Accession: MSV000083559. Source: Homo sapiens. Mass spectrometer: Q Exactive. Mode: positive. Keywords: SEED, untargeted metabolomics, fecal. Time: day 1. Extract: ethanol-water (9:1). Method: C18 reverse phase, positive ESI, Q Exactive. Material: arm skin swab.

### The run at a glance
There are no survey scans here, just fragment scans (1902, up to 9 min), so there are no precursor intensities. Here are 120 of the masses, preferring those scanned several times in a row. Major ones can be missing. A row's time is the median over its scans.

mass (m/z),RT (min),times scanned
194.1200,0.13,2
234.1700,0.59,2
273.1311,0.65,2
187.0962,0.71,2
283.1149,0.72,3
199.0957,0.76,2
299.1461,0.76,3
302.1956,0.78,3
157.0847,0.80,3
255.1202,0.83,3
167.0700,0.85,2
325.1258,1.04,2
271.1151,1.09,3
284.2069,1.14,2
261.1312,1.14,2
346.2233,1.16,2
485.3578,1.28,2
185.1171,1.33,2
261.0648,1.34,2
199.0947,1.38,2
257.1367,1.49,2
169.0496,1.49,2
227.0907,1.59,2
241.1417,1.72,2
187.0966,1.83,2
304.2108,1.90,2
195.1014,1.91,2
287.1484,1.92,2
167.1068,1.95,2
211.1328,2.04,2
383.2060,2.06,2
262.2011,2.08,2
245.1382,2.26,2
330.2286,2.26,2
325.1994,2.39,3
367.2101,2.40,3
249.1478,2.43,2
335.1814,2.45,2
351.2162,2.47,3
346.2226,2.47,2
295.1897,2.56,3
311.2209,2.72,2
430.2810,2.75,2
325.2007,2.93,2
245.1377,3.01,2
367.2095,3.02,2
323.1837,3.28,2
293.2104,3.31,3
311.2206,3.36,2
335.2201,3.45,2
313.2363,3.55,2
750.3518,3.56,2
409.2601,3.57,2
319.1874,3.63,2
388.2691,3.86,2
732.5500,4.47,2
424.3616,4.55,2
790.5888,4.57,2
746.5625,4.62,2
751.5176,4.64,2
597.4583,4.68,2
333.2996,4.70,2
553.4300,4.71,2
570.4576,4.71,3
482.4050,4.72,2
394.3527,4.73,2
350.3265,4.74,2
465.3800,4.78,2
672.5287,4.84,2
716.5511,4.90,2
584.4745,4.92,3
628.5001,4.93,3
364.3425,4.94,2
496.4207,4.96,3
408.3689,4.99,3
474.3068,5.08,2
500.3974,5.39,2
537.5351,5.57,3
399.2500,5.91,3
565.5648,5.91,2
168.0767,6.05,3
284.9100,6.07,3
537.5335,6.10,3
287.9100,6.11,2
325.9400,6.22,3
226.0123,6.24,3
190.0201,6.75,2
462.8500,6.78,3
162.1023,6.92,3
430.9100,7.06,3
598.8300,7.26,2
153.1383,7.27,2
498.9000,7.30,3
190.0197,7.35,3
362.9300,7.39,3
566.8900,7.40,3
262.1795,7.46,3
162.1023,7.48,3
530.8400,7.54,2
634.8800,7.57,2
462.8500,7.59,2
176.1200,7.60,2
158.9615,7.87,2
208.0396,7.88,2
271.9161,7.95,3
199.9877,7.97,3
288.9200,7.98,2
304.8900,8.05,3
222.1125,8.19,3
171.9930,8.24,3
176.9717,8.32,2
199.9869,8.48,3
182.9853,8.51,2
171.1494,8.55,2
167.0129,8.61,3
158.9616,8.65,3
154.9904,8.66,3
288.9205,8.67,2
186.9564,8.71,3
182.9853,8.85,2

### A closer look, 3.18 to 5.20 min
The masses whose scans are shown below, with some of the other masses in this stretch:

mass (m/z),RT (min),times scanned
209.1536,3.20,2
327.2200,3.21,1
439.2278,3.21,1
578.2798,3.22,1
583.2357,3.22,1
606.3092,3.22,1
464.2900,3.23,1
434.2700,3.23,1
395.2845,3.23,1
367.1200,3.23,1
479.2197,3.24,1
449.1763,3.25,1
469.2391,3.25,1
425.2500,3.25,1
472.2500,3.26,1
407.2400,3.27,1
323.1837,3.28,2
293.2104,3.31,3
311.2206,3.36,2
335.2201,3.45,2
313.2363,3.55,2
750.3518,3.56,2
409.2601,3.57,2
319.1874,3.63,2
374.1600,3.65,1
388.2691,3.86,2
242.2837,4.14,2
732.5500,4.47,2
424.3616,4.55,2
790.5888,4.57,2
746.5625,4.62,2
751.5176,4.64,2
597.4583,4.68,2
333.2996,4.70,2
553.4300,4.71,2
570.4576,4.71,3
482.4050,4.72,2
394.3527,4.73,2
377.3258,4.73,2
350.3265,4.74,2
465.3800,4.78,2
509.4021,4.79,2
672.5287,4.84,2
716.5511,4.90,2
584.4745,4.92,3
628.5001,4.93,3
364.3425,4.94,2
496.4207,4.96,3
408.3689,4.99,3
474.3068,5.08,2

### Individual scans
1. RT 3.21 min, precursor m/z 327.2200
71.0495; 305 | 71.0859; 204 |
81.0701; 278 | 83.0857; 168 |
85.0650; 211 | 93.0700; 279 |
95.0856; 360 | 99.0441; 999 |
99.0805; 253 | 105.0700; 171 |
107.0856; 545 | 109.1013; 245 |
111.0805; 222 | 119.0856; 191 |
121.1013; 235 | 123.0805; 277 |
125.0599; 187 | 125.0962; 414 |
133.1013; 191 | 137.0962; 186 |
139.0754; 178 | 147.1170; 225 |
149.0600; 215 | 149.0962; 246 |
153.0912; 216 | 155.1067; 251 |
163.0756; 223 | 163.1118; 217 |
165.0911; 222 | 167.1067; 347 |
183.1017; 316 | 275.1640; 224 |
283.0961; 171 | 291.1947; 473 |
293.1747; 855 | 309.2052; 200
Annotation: By mass alone: 147.1170 C11H15+, 133.1013 C10H13+, 121.1013 C9H13+, 119.0856 C9H11+, 109.1013 C8H13+, 107.0856 C8H11+, 105.0700 C8H9+, 95.0856 C7H11+, 93.0700 C7H9+, 85.0650 C5H9O+, 83.0857 C6H11+, 81.0701 C6H9+, 71.0859 C5H11+, 71.0495 C4H7O+. No formula scored well. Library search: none.

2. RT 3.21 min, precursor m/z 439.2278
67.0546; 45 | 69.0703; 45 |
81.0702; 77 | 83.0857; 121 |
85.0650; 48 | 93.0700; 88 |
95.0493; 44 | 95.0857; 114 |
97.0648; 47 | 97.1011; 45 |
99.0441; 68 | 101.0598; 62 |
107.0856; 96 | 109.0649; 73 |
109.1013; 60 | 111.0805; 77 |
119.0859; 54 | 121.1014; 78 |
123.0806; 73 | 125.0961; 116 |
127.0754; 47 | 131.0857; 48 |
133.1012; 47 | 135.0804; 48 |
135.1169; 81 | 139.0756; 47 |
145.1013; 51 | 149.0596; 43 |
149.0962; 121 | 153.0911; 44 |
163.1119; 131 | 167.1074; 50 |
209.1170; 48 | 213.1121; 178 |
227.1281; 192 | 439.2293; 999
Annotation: C21H36NaO8+; most likely C21H36O8 as [M+Na]+. No structure assigned. This scan alone may not settle the call. Confidence 0.81.
Fragment ions: m/z 67.0546 C5H7+; m/z 69.0703 C5H9+; m/z 81.0702 C6H9+; m/z 83.0857 C6H11+; m/z 85.0650 C5H9O+; m/z 93.0700 C7H9+; m/z 95.0493 C6H7O+; m/z 95.0857 C7H11+; m/z 97.0648 C6H9O+; m/z 97.1011 C7H13+; m/z 99.0441 C5H7O2+; m/z 101.0598 C5H9O2+; m/z 107.0856 C8H11+; m/z 109.0649 C7H9O+; m/z 109.1013 C8H13+; m/z 111.0805 C7H11O+; m/z 119.0859 C9H11+; m/z 121.1014 C9H13+; m/z 123.0806 C8H11O+; m/z 125.0961 C8H13O+; m/z 127.0754 C7H11O2+; m/z 131.0857 C10H11+; m/z 133.1012 C10H13+; m/z 135.0804 C9H11O+; m/z 135.1169 C10H15+; m/z 139.0756 C8H11O2+; m/z 145.1013 C11H13+; m/z 149.0596 C9H9O2+; m/z 149.0962 C10H13O+; m/z 153.0911 C9H13O2+; m/z 163.1119 C11H15O+; m/z 167.1074 C10H15O2+; m/z 209.1170 C12H17O3+; m/z 213.1121 C11H17O4+; m/z 227.1281 C12H19O4+; m/z 439.2293 C21H36NaO8+ precursor

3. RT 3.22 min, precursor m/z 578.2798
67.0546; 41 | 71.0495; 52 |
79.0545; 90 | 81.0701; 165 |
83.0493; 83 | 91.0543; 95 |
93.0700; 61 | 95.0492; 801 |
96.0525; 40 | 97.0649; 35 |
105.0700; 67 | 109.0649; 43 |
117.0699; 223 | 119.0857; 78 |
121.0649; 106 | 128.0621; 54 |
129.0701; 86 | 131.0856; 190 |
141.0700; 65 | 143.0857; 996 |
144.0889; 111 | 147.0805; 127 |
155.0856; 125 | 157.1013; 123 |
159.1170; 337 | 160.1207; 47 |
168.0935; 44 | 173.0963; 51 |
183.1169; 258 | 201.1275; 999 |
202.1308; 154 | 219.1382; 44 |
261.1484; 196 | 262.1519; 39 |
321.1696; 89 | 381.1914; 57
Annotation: C26H44NO13+; most likely C26H40O13 as [M+NH4]+. No structure assigned. Confidence 0.88.
Fragment ions: m/z 67.0546 C5H7+; m/z 71.0495 C4H7O+; m/z 79.0545 C6H7+; m/z 81.0701 C6H9+; m/z 83.0493 C5H7O+; m/z 91.0543 C7H7+; m/z 93.0700 C7H9+; m/z 95.0492 C6H7O+; m/z 105.0700 C8H9+; m/z 109.0649 C7H9O+; m/z 117.0699 C9H9+; m/z 119.0857 C9H11+; m/z 121.0649 C8H9O+; m/z 129.0701 C10H9+; m/z 131.0856 C10H11+; m/z 141.0700 C11H9+; m/z 143.0857 C11H11+; m/z 147.0805 C10H11O+; m/z 155.0856 C12H11+; m/z 157.1013 C12H13+; m/z 159.1170 C12H15+; m/z 173.0963 C12H13O+; m/z 183.1169 C14H15+; m/z 201.1275 C14H17O+; m/z 219.1382 C14H19O2+; m/z 261.1484 C16H21O3+; m/z 321.1696 C18H25O5+; m/z 381.1914 C20H29O7+

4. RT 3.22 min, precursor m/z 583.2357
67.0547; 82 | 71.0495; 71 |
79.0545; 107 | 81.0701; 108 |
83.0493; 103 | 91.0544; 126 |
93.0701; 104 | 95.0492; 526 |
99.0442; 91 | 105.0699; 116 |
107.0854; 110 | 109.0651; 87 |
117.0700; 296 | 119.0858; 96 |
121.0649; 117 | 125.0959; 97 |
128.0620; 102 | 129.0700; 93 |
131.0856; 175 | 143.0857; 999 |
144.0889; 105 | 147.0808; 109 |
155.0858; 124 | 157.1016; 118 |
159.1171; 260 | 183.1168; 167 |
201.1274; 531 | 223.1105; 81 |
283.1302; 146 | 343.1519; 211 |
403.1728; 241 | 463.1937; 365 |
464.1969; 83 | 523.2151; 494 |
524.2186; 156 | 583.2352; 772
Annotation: Appears at about the same time as scan 3, and the two masses fit one molecule, C26H40O13, as [M+NH4]+ there and [M+Na]+ here. So this ion is probably C26H40NaO13+.
Fragment ions: m/z 67.0547 C5H7+; m/z 71.0495 C4H7O+; m/z 79.0545 C6H7+; m/z 81.0701 C6H9+; m/z 83.0493 C5H7O+; m/z 91.0544 C7H7+; m/z 93.0701 C7H9+; m/z 95.0492 C6H7O+; m/z 99.0442 C5H7O2+; m/z 105.0699 C8H9+; m/z 107.0854 C8H11+; m/z 109.0651 C7H9O+; m/z 117.0700 C9H9+; m/z 119.0858 C9H11+; m/z 121.0649 C8H9O+; m/z 125.0959 C8H13O+; m/z 128.0620 C10H8+•; m/z 129.0700 C10H9+; m/z 131.0856 C10H11+; m/z 143.0857 C11H11+; m/z 147.0808 C10H11O+; m/z 155.0858 C12H11+; m/z 157.1016 C12H13+; m/z 159.1171 C12H15+; m/z 183.1168 C14H15+; m/z 201.1274 C14H17O+; m/z 283.1302 C16H20NaO3+; m/z 343.1519 C18H24NaO5+; m/z 403.1728 C20H28NaO7+; m/z 523.2151 C24H36NaO11+; m/z 583.2352 C26H40NaO13+ precursor

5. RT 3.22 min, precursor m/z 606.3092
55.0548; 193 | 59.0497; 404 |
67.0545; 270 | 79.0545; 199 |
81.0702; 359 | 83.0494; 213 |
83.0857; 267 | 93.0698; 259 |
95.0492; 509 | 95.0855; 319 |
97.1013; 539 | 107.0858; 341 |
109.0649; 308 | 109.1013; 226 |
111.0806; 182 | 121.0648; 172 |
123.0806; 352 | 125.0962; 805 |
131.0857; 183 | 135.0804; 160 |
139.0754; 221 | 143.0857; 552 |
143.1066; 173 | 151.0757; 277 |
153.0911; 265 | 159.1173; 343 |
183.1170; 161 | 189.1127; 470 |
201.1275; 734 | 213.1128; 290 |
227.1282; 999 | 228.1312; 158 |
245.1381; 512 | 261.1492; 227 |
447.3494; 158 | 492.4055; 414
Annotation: By mass alone: 159.1173 C12H15+, 143.0857 C11H11+, 131.0857 C10H11+, 123.0806 C8H11O+, 111.0806 C7H11O+, 109.1013 C8H13+, 107.0858 C8H11+, 97.1013 C7H13+, 95.0855 C7H11+, 93.0698 C7H9+, 83.0857 C6H11+, 83.0494 C5H7O+, 81.0702 C6H9+, 79.0545 C6H7+, 67.0545 C5H7+, 59.0497 C3H7O+, 55.0548 C4H7+. Formula candidates: C28H48NO13+ 0.21. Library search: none.

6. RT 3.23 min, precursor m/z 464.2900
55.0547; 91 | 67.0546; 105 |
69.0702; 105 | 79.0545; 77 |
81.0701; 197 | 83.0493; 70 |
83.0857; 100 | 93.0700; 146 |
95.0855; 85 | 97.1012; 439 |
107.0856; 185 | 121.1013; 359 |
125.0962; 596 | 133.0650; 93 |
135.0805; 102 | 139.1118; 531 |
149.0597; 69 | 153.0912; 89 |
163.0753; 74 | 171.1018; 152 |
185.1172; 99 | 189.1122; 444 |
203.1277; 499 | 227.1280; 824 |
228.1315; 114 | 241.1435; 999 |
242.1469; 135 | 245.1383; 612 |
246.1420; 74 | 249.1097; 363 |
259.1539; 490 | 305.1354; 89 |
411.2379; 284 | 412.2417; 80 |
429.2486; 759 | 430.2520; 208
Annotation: By mass alone: 121.1013 C9H13+, 107.0856 C8H11+, 97.1012 C7H13+, 95.0855 C7H11+, 93.0700 C7H9+, 83.0857 C6H11+, 83.0493 C5H7O+, 81.0701 C6H9+, 79.0545 C6H7+, 69.0702 C5H9+, 67.0546 C5H7+, 55.0547 C4H7+. No formula scored well. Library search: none.

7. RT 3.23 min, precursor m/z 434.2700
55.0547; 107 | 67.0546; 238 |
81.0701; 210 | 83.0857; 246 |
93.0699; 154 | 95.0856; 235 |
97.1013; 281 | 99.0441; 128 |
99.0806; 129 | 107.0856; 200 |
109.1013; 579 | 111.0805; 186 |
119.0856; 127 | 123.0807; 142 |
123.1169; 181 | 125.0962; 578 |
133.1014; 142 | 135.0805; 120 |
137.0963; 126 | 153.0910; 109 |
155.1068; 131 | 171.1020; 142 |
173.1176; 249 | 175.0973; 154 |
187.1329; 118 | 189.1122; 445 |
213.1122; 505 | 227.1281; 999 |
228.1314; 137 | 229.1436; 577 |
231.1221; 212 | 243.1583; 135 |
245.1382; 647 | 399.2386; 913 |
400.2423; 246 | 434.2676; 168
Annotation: Elutes with scan 2, and the two masses fit one molecule, C21H36O8, as [M+Na]+ there and [M+NH4]+ here. From this scan alone: By mass alone: 173.1176 C9H17O3+, 171.1020 C9H15O3+, 137.0963 C9H13O+, 133.1014 C10H13+, 123.1169 C9H15+, 123.0807 C8H11O+, 119.0856 C9H11+, 109.1013 C8H13+, 107.0856 C8H11+, 97.1013 C7H13+, 95.0856 C7H11+, 93.0699 C7H9+, 83.0857 C6H11+, 81.0701 C6H9+, 67.0546 C5H7+, 55.0547 C4H7+. No formula scored well. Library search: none.

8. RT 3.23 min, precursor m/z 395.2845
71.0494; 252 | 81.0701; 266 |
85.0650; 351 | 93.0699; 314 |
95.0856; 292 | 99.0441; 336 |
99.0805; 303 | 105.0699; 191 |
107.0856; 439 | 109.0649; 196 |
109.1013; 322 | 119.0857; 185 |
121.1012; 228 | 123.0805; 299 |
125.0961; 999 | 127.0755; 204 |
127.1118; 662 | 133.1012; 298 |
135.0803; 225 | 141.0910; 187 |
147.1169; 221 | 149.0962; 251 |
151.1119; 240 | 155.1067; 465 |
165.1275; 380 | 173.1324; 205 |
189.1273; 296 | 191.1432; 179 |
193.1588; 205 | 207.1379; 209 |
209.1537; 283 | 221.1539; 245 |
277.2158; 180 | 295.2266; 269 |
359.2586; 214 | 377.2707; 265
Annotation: By mass alone: 173.1324 C13H17+, 147.1169 C11H15+, 133.1012 C10H13+, 121.1012 C9H13+, 119.0857 C9H11+, 109.1013 C8H13+, 107.0856 C8H11+, 105.0699 C8H9+, 95.0856 C7H11+, 93.0699 C7H9+, 85.0650 C5H9O+, 81.0701 C6H9+, 71.0494 C4H7O+. Formula candidates: C20H43O5S+ 0.15. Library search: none.

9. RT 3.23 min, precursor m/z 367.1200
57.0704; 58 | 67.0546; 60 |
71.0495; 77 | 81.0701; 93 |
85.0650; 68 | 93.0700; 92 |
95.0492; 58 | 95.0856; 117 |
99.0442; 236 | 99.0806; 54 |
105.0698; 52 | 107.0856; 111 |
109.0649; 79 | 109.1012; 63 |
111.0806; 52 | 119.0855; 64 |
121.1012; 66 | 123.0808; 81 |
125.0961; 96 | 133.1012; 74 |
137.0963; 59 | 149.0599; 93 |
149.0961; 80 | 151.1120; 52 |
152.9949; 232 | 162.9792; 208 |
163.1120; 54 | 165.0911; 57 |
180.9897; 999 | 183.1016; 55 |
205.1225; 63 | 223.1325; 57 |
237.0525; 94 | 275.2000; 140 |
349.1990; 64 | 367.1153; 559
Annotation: By mass alone: 163.1120 C11H15O+, 151.1120 C10H15O+, 133.1012 C10H13+, 123.0808 C8H11O+, 121.1012 C9H13+, 119.0855 C9H11+, 109.1012 C8H13+, 107.0856 C8H11+, 105.0698 C8H9+, 95.0856 C7H11+, 93.0700 C7H9+, 85.0650 C5H9O+, 81.0701 C6H9+, 71.0495 C4H7O+, 67.0546 C5H7+, 57.0704 C4H9+. No formula scored well. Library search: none.

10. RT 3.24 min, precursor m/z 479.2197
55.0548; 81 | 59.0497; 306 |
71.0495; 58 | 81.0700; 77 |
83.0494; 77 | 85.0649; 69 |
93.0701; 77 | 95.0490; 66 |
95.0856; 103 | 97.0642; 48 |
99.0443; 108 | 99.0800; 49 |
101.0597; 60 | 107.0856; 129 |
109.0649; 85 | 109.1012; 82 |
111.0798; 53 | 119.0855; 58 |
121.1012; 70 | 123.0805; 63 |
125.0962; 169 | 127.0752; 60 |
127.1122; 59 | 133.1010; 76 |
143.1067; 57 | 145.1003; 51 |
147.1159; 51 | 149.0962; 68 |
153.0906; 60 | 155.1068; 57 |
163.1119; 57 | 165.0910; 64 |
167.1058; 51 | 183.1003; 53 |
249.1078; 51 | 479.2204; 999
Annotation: By mass alone: 133.1010 C10H13+, 127.1122 C8H15O+, 121.1012 C9H13+, 119.0855 C9H11+, 109.1012 C8H13+, 107.0856 C8H11+, 99.0443 C5H7O2+, 95.0856 C7H11+, 93.0701 C7H9+, 83.0494 C5H7O+, 81.0700 C6H9+, 71.0495 C4H7O+, 59.0497 C3H7O+, 55.0548 C4H7+. Formula candidates: C32H31O4+ 0.15. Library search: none.

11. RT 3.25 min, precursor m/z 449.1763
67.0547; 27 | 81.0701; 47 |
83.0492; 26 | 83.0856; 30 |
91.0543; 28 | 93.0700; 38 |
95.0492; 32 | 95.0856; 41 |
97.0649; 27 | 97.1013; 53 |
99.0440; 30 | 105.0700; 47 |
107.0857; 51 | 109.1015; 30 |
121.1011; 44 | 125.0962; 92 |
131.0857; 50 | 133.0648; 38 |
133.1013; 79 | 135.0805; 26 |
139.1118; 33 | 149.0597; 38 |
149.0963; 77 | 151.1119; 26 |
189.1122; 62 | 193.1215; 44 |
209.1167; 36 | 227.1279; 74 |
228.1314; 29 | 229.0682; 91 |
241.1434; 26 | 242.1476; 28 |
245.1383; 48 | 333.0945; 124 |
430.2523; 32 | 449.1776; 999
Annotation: Best ion formula, uncertain: C21H30NaO9+. Another ion of the same compound would help confirm this. Confidence 0.68.
Fragment ions: m/z 67.0547 C5H7+; m/z 81.0701 C6H9+; m/z 83.0492 C5H7O+; m/z 83.0856 C6H11+; m/z 91.0543 C7H7+; m/z 93.0700 C7H9+; m/z 95.0492 C6H7O+; m/z 95.0856 C7H11+; m/z 97.0649 C6H9O+; m/z 97.1013 C7H13+; m/z 99.0440 C5H7O2+; m/z 105.0700 C8H9+; m/z 107.0857 C8H11+; m/z 109.1015 C8H13+; m/z 121.1011 C9H13+; m/z 125.0962 C8H13O+; m/z 131.0857 C10H11+; m/z 133.0648 C9H9O+; m/z 133.1013 C10H13+; m/z 135.0805 C9H11O+; m/z 139.1118 C9H15O+; m/z 149.0597 C9H9O2+; m/z 149.0963 C10H13O+; m/z 151.1119 C10H15O+; m/z 189.1122 C9H17O4+; m/z 193.1215 C12H17O2+; m/z 209.1167 C12H17O3+; m/z 227.1279 C12H19O4+; m/z 229.0682 C8H14NaO6+; m/z 241.1434 C13H21O4+; m/z 245.1383 C12H21O5+; m/z 333.0945 C15H18NaO7+; m/z 449.1776 C21H30NaO9+ precursor

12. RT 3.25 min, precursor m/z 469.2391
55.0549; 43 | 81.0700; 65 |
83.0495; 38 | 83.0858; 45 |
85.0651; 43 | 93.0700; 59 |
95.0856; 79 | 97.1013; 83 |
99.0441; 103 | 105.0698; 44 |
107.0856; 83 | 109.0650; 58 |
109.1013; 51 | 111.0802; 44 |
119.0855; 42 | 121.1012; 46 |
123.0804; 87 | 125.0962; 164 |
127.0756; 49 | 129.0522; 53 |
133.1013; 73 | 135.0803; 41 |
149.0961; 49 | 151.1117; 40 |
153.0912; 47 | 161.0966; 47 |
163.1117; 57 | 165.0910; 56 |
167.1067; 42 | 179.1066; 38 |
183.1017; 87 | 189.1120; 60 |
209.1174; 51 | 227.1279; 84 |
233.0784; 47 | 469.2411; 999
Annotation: Best ion formula, uncertain: C22H38NaO9+. Confidence 0.65.
Fragment ions: m/z 55.0549 C4H7+; m/z 81.0700 C6H9+; m/z 83.0495 C5H7O+; m/z 83.0858 C6H11+; m/z 85.0651 C5H9O+; m/z 93.0700 C7H9+; m/z 95.0856 C7H11+; m/z 97.1013 C7H13+; m/z 99.0441 C5H7O2+; m/z 105.0698 C8H9+; m/z 107.0856 C8H11+; m/z 109.0650 C7H9O+; m/z 109.1013 C8H13+; m/z 111.0802 C7H11O+; m/z 119.0855 C9H11+; m/z 121.1012 C9H13+; m/z 123.0804 C8H11O+; m/z 125.0962 C8H13O+; m/z 127.0756 C7H11O2+; m/z 129.0522 C4H10NaO3+; m/z 133.1013 C10H13+; m/z 135.0803 C9H11O+; m/z 149.0961 C10H13O+; m/z 151.1117 C10H15O+; m/z 153.0912 C9H13O2+; m/z 161.0966 C11H13O+; m/z 163.1117 C11H15O+; m/z 165.0910 C10H13O2+; m/z 167.1067 C10H15O2+; m/z 179.1066 C11H15O2+; m/z 183.1017 C10H15O3+; m/z 189.1120 C9H17O4+; m/z 209.1174 C12H17O3+; m/z 227.1279 C12H19O4+; m/z 233.0784 C11H14NaO4+; m/z 469.2411 C22H38NaO9+ precursor

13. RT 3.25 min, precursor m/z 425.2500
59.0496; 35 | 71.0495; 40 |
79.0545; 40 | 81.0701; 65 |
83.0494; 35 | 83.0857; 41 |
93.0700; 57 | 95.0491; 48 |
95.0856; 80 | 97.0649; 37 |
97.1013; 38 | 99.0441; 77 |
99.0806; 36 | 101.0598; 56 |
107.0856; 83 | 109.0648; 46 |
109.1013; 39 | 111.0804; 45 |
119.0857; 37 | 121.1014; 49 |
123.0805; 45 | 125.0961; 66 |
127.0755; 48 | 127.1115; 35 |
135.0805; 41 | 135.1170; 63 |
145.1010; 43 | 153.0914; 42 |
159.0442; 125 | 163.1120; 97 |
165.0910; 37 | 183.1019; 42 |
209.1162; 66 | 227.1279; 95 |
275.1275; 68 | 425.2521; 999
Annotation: Best ion formula, uncertain: C21H38NaO7+. This scan alone may not settle the call. Confidence 0.71.
Fragment ions: m/z 59.0496 C3H7O+; m/z 71.0495 C4H7O+; m/z 79.0545 C6H7+; m/z 81.0701 C6H9+; m/z 83.0494 C5H7O+; m/z 83.0857 C6H11+; m/z 93.0700 C7H9+; m/z 95.0491 C6H7O+; m/z 95.0856 C7H11+; m/z 97.0649 C6H9O+; m/z 97.1013 C7H13+; m/z 99.0441 C5H7O2+; m/z 99.0806 C6H11O+; m/z 101.0598 C5H9O2+; m/z 107.0856 C8H11+; m/z 109.0648 C7H9O+; m/z 109.1013 C8H13+; m/z 111.0804 C7H11O+; m/z 119.0857 C9H11+; m/z 121.1014 C9H13+; m/z 123.0805 C8H11O+; m/z 125.0961 C8H13O+; m/z 127.0755 C7H11O2+; m/z 127.1115 C8H15O+; m/z 135.0805 C9H11O+; m/z 135.1170 C10H15+; m/z 145.1010 C11H13+; m/z 153.0914 C9H13O2+; m/z 159.0442 C10H7O2+; m/z 163.1120 C11H15O+; m/z 165.0910 C10H13O2+; m/z 183.1019 C10H15O3+; m/z 209.1162 C12H17O3+; m/z 227.1279 C12H19O4+; m/z 425.2521 C21H38NaO7+ precursor

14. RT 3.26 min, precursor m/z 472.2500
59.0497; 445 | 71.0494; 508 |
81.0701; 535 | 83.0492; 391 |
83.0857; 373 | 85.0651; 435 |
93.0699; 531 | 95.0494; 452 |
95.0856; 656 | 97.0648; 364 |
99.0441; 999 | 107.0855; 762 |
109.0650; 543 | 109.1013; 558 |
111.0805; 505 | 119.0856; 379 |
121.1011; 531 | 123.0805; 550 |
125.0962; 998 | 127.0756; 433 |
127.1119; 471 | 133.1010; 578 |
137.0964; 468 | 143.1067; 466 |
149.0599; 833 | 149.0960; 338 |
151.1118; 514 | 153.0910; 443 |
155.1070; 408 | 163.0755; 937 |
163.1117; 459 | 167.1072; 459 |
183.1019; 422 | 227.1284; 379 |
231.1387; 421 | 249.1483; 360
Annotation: Best ion formula, uncertain: C21H39NNaO9+. Another ion of the same compound would help confirm this. Confidence 0.83.
Fragment ions: m/z 59.0497 C3H7O+; m/z 71.0494 C4H7O+; m/z 81.0701 C6H9+; m/z 83.0492 C5H7O+; m/z 83.0857 C6H11+; m/z 85.0651 C5H9O+; m/z 93.0699 C7H9+; m/z 95.0494 C6H7O+; m/z 95.0856 C7H11+; m/z 97.0648 C6H9O+; m/z 99.0441 C5H7O2+; m/z 107.0855 C8H11+; m/z 109.0650 C7H9O+; m/z 109.1013 C8H13+; m/z 111.0805 C7H11O+; m/z 119.0856 C9H11+; m/z 121.1011 C9H13+; m/z 123.0805 C8H11O+; m/z 125.0962 C8H13O+; m/z 127.0756 C7H11O2+; m/z 127.1119 C8H15O+; m/z 133.1010 C10H13+; m/z 137.0964 C9H13O+; m/z 143.1067 C8H15O2+; m/z 149.0599 C9H9O2+; m/z 149.0960 C10H13O+; m/z 151.1118 C10H15O+; m/z 153.0910 C9H13O2+; m/z 155.1070 C9H15O2+; m/z 163.0755 C10H11O2+; m/z 163.1117 C11H15O+; m/z 167.1072 C10H15O2+; m/z 183.1019 C10H15O3+; m/z 227.1284 C12H19O4+; m/z 231.1387 C15H19O2+; m/z 249.1483 C15H21O3+

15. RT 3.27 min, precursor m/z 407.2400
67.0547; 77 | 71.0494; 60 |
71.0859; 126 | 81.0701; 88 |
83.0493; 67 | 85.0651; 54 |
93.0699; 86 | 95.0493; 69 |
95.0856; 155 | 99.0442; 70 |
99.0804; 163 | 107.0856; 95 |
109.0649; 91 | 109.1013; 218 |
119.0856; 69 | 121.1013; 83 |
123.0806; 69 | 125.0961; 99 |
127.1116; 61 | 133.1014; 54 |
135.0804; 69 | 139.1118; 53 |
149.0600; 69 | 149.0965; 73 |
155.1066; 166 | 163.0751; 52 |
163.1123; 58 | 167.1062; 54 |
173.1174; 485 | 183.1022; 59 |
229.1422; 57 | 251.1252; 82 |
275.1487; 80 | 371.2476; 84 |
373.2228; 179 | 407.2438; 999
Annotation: By mass alone: 163.1123 C11H15O+, 149.0965 C10H13O+, 133.1014 C10H13+, 123.0806 C8H11O+, 121.1013 C9H13+, 119.0856 C9H11+, 109.1013 C8H13+, 107.0856 C8H11+, 95.0856 C7H11+, 93.0699 C7H9+, 85.0651 C5H9O+, 83.0493 C5H7O+, 81.0701 C6H9+, 71.0859 C5H11+, 71.0494 C4H7O+, 67.0547 C5H7+. No formula scored well. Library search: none.

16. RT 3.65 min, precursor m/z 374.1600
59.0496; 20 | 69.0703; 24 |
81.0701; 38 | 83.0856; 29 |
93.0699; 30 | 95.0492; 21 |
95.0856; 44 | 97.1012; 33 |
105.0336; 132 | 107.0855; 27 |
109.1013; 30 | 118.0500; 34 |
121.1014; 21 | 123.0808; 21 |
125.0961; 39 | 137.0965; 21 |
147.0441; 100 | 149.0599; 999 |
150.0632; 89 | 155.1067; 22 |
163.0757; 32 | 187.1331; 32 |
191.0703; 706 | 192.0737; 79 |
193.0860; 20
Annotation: C20H24NO6+; most likely C20H20O6 as [M+NH4]+. No structure assigned. Confidence 0.96.
Fragment ions: m/z 95.0856 C7H11+; m/z 105.0336 C7H5O+; m/z 147.0441 C9H7O2+; m/z 149.0599 C9H9O2+; m/z 191.0703 C11H11O3+

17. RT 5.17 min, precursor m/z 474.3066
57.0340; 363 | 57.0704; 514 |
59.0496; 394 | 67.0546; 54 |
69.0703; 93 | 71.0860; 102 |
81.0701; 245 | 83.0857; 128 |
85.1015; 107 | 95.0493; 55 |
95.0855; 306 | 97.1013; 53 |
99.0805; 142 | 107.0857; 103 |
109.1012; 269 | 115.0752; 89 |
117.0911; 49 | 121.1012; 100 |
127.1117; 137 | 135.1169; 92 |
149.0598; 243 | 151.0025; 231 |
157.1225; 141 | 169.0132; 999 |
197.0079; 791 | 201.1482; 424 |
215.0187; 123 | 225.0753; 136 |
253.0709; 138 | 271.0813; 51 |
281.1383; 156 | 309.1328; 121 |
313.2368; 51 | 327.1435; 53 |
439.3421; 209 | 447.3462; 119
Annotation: C24H44NO8+; most likely C24H40O8 as [M+NH4]+. No structure assigned. Confidence 0.94. Class: Carboxylic acids and derivatives.
Candidates for C24H40O8 [M+NH4]+, with the chance of each: CC(C)COC(=O)C1C(C(=O)OCC(C)C)C(C(=O)OCC(C)C)C1C(=O)OCC(C)C, p=14%; CCCCOC(=O)C1C(C(=O)OCCCC)C(C(=O)OCCCC)C1C(=O)OCCCC (in silico), p=5%; not listed, p=81%
Fragment ions: m/z 57.0340 C3H5O+; m/z 57.0704 C4H9+; m/z 59.0496 C3H7O+; m/z 67.0546 C5H7+; m/z 69.0703 C5H9+; m/z 71.0860 C5H11+; m/z 81.0701 C6H9+; m/z 83.0857 C6H11+; m/z 85.1015 C6H13+; m/z 95.0493 C6H7O+; m/z 95.0855 C7H11+; m/z 97.1013 C7H13+; m/z 99.0805 C6H11O+; m/z 107.0857 C8H11+; m/z 109.1012 C8H13+; m/z 115.0752 C6H11O2+; m/z 117.0911 C6H13O2+; m/z 121.1012 C9H13+; m/z 127.1117 C8H15O+; m/z 135.1169 C10H15+; m/z 149.0598 C9H9O2+; m/z 157.1225 C9H17O2+; m/z 169.0132 C7H5O5+; m/z 197.0079 C8H5O6+; m/z 201.1482 C11H21O3+; m/z 215.0187 C8H7O7+; m/z 225.0753 C11H13O5+; m/z 253.0709 C12H13O6+; m/z 313.2368 C18H33O4+

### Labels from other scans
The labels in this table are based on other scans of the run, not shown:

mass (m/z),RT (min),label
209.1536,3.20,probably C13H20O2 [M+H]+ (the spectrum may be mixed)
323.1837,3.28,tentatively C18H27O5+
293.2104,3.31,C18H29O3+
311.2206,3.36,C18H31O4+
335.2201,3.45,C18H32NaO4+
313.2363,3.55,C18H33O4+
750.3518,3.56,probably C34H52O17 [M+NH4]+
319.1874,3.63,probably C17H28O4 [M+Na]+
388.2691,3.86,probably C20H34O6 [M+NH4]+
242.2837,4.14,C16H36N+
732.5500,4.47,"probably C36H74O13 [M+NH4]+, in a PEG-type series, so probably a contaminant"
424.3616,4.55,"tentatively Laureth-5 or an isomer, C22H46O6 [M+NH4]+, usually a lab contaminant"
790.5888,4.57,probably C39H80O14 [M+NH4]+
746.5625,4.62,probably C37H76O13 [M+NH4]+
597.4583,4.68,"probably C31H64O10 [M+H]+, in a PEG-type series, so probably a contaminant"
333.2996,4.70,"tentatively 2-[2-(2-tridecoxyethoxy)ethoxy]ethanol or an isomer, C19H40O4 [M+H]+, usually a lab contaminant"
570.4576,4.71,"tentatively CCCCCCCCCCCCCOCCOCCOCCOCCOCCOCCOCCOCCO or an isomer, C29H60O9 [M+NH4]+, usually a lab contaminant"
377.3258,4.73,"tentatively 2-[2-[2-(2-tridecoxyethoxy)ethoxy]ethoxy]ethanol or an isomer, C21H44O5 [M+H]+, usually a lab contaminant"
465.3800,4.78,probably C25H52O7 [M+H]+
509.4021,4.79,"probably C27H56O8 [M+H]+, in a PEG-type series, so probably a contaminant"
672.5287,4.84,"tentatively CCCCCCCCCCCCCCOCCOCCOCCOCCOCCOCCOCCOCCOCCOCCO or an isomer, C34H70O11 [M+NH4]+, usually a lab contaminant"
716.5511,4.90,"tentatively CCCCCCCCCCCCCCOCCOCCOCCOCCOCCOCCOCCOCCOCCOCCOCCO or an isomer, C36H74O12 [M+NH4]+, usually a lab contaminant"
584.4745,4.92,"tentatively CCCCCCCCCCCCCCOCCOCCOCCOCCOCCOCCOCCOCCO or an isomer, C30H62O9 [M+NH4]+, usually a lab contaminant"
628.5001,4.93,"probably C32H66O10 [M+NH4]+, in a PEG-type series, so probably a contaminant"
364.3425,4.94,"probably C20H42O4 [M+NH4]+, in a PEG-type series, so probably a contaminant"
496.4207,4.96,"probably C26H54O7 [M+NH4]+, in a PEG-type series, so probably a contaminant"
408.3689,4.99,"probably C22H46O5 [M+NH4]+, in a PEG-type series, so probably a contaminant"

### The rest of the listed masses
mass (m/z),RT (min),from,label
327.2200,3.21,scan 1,unknown
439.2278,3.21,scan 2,probably C21H36O8 [M+Na]+
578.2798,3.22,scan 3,probably C26H40O13 [M+NH4]+
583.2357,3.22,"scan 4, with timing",probably [M+Na]+ of the molecule that gives 578.2798 (C26H40O13)
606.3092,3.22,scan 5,unknown
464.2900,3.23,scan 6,unknown
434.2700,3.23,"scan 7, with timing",probably [M+NH4]+ of the molecule that gives 439.2278 (C21H36O8)
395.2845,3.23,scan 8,unknown
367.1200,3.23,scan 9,unknown
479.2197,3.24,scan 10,unknown
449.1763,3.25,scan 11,tentatively C21H30NaO9+
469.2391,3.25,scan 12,tentatively C22H38NaO9+
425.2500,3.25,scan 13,tentatively C21H38NaO7+
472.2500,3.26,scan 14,tentatively C21H39NNaO9+
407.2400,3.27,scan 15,unknown
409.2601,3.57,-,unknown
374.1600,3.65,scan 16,probably C20H20O6 [M+NH4]+
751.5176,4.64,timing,probably [M+Na]+ of the molecule that gives 746.5625 (C37H76O13)
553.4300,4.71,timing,"probably [M+H]+ of the molecule that gives 570.4576 (tentatively CCCCCCCCCCCCCOCCOCCOCCOCCOCCOCCOCCOCCO or an isomer), usually a lab contaminant"
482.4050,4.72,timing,probably [M+NH4]+ of the molecule that gives 465.3800 (C25H52O7)
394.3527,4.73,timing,"probably [M+NH4]+ of the molecule that gives 377.3258 (C21H44O5), usually a lab contaminant"
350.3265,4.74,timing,"probably [M+NH4]+ of the molecule that gives 333.2996 (tentatively 2-[2-(2-tridecoxyethoxy)ethoxy]ethanol or an isomer), usually a lab contaminant"
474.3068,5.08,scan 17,probably C24H40O8 [M+NH4]+

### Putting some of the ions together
- At 3.21 min, 2 masses probably come from one molecule, C21H36O8: 439.2278 [M+Na]+ and 434.2700 [M+NH4]+.
- At 3.22 min, 2 masses probably come from one molecule, C26H40O13: 578.2798 [M+NH4]+ and 583.2357 [M+Na]+.
- At 4.62 min, 2 masses probably come from one molecule, C37H76O13: 746.5625 [M+NH4]+ and 751.5176 [M+Na]+.
- At 4.70 min, 2 masses probably come from one molecule, tentatively 2-[2-(2-tridecoxyethoxy)ethoxy]ethanol or an isomer (C19H40O4), usually a lab contaminant: 333.2996 [M+H]+ and 350.3265 [M+NH4]+.
- At 4.71 min, 2 masses probably come from one molecule, tentatively CCCCCCCCCCCCCOCCOCCOCCOCCOCCOCCOCCOCCO or an isomer (C29H60O9), usually a lab contaminant: 570.4576 [M+NH4]+ and 553.4300 [M+H]+.
- At 4.73 min, 2 masses probably come from one molecule, tentatively 2-[2-[2-(2-tridecoxyethoxy)ethoxy]ethoxy]ethanol or an isomer (C21H44O5), usually a lab contaminant: 377.3258 [M+H]+ and 394.3527 [M+NH4]+.
- At 4.78 min, 2 masses probably come from one molecule, C25H52O7: 465.3800 [M+H]+ and 482.4050 [M+NH4]+.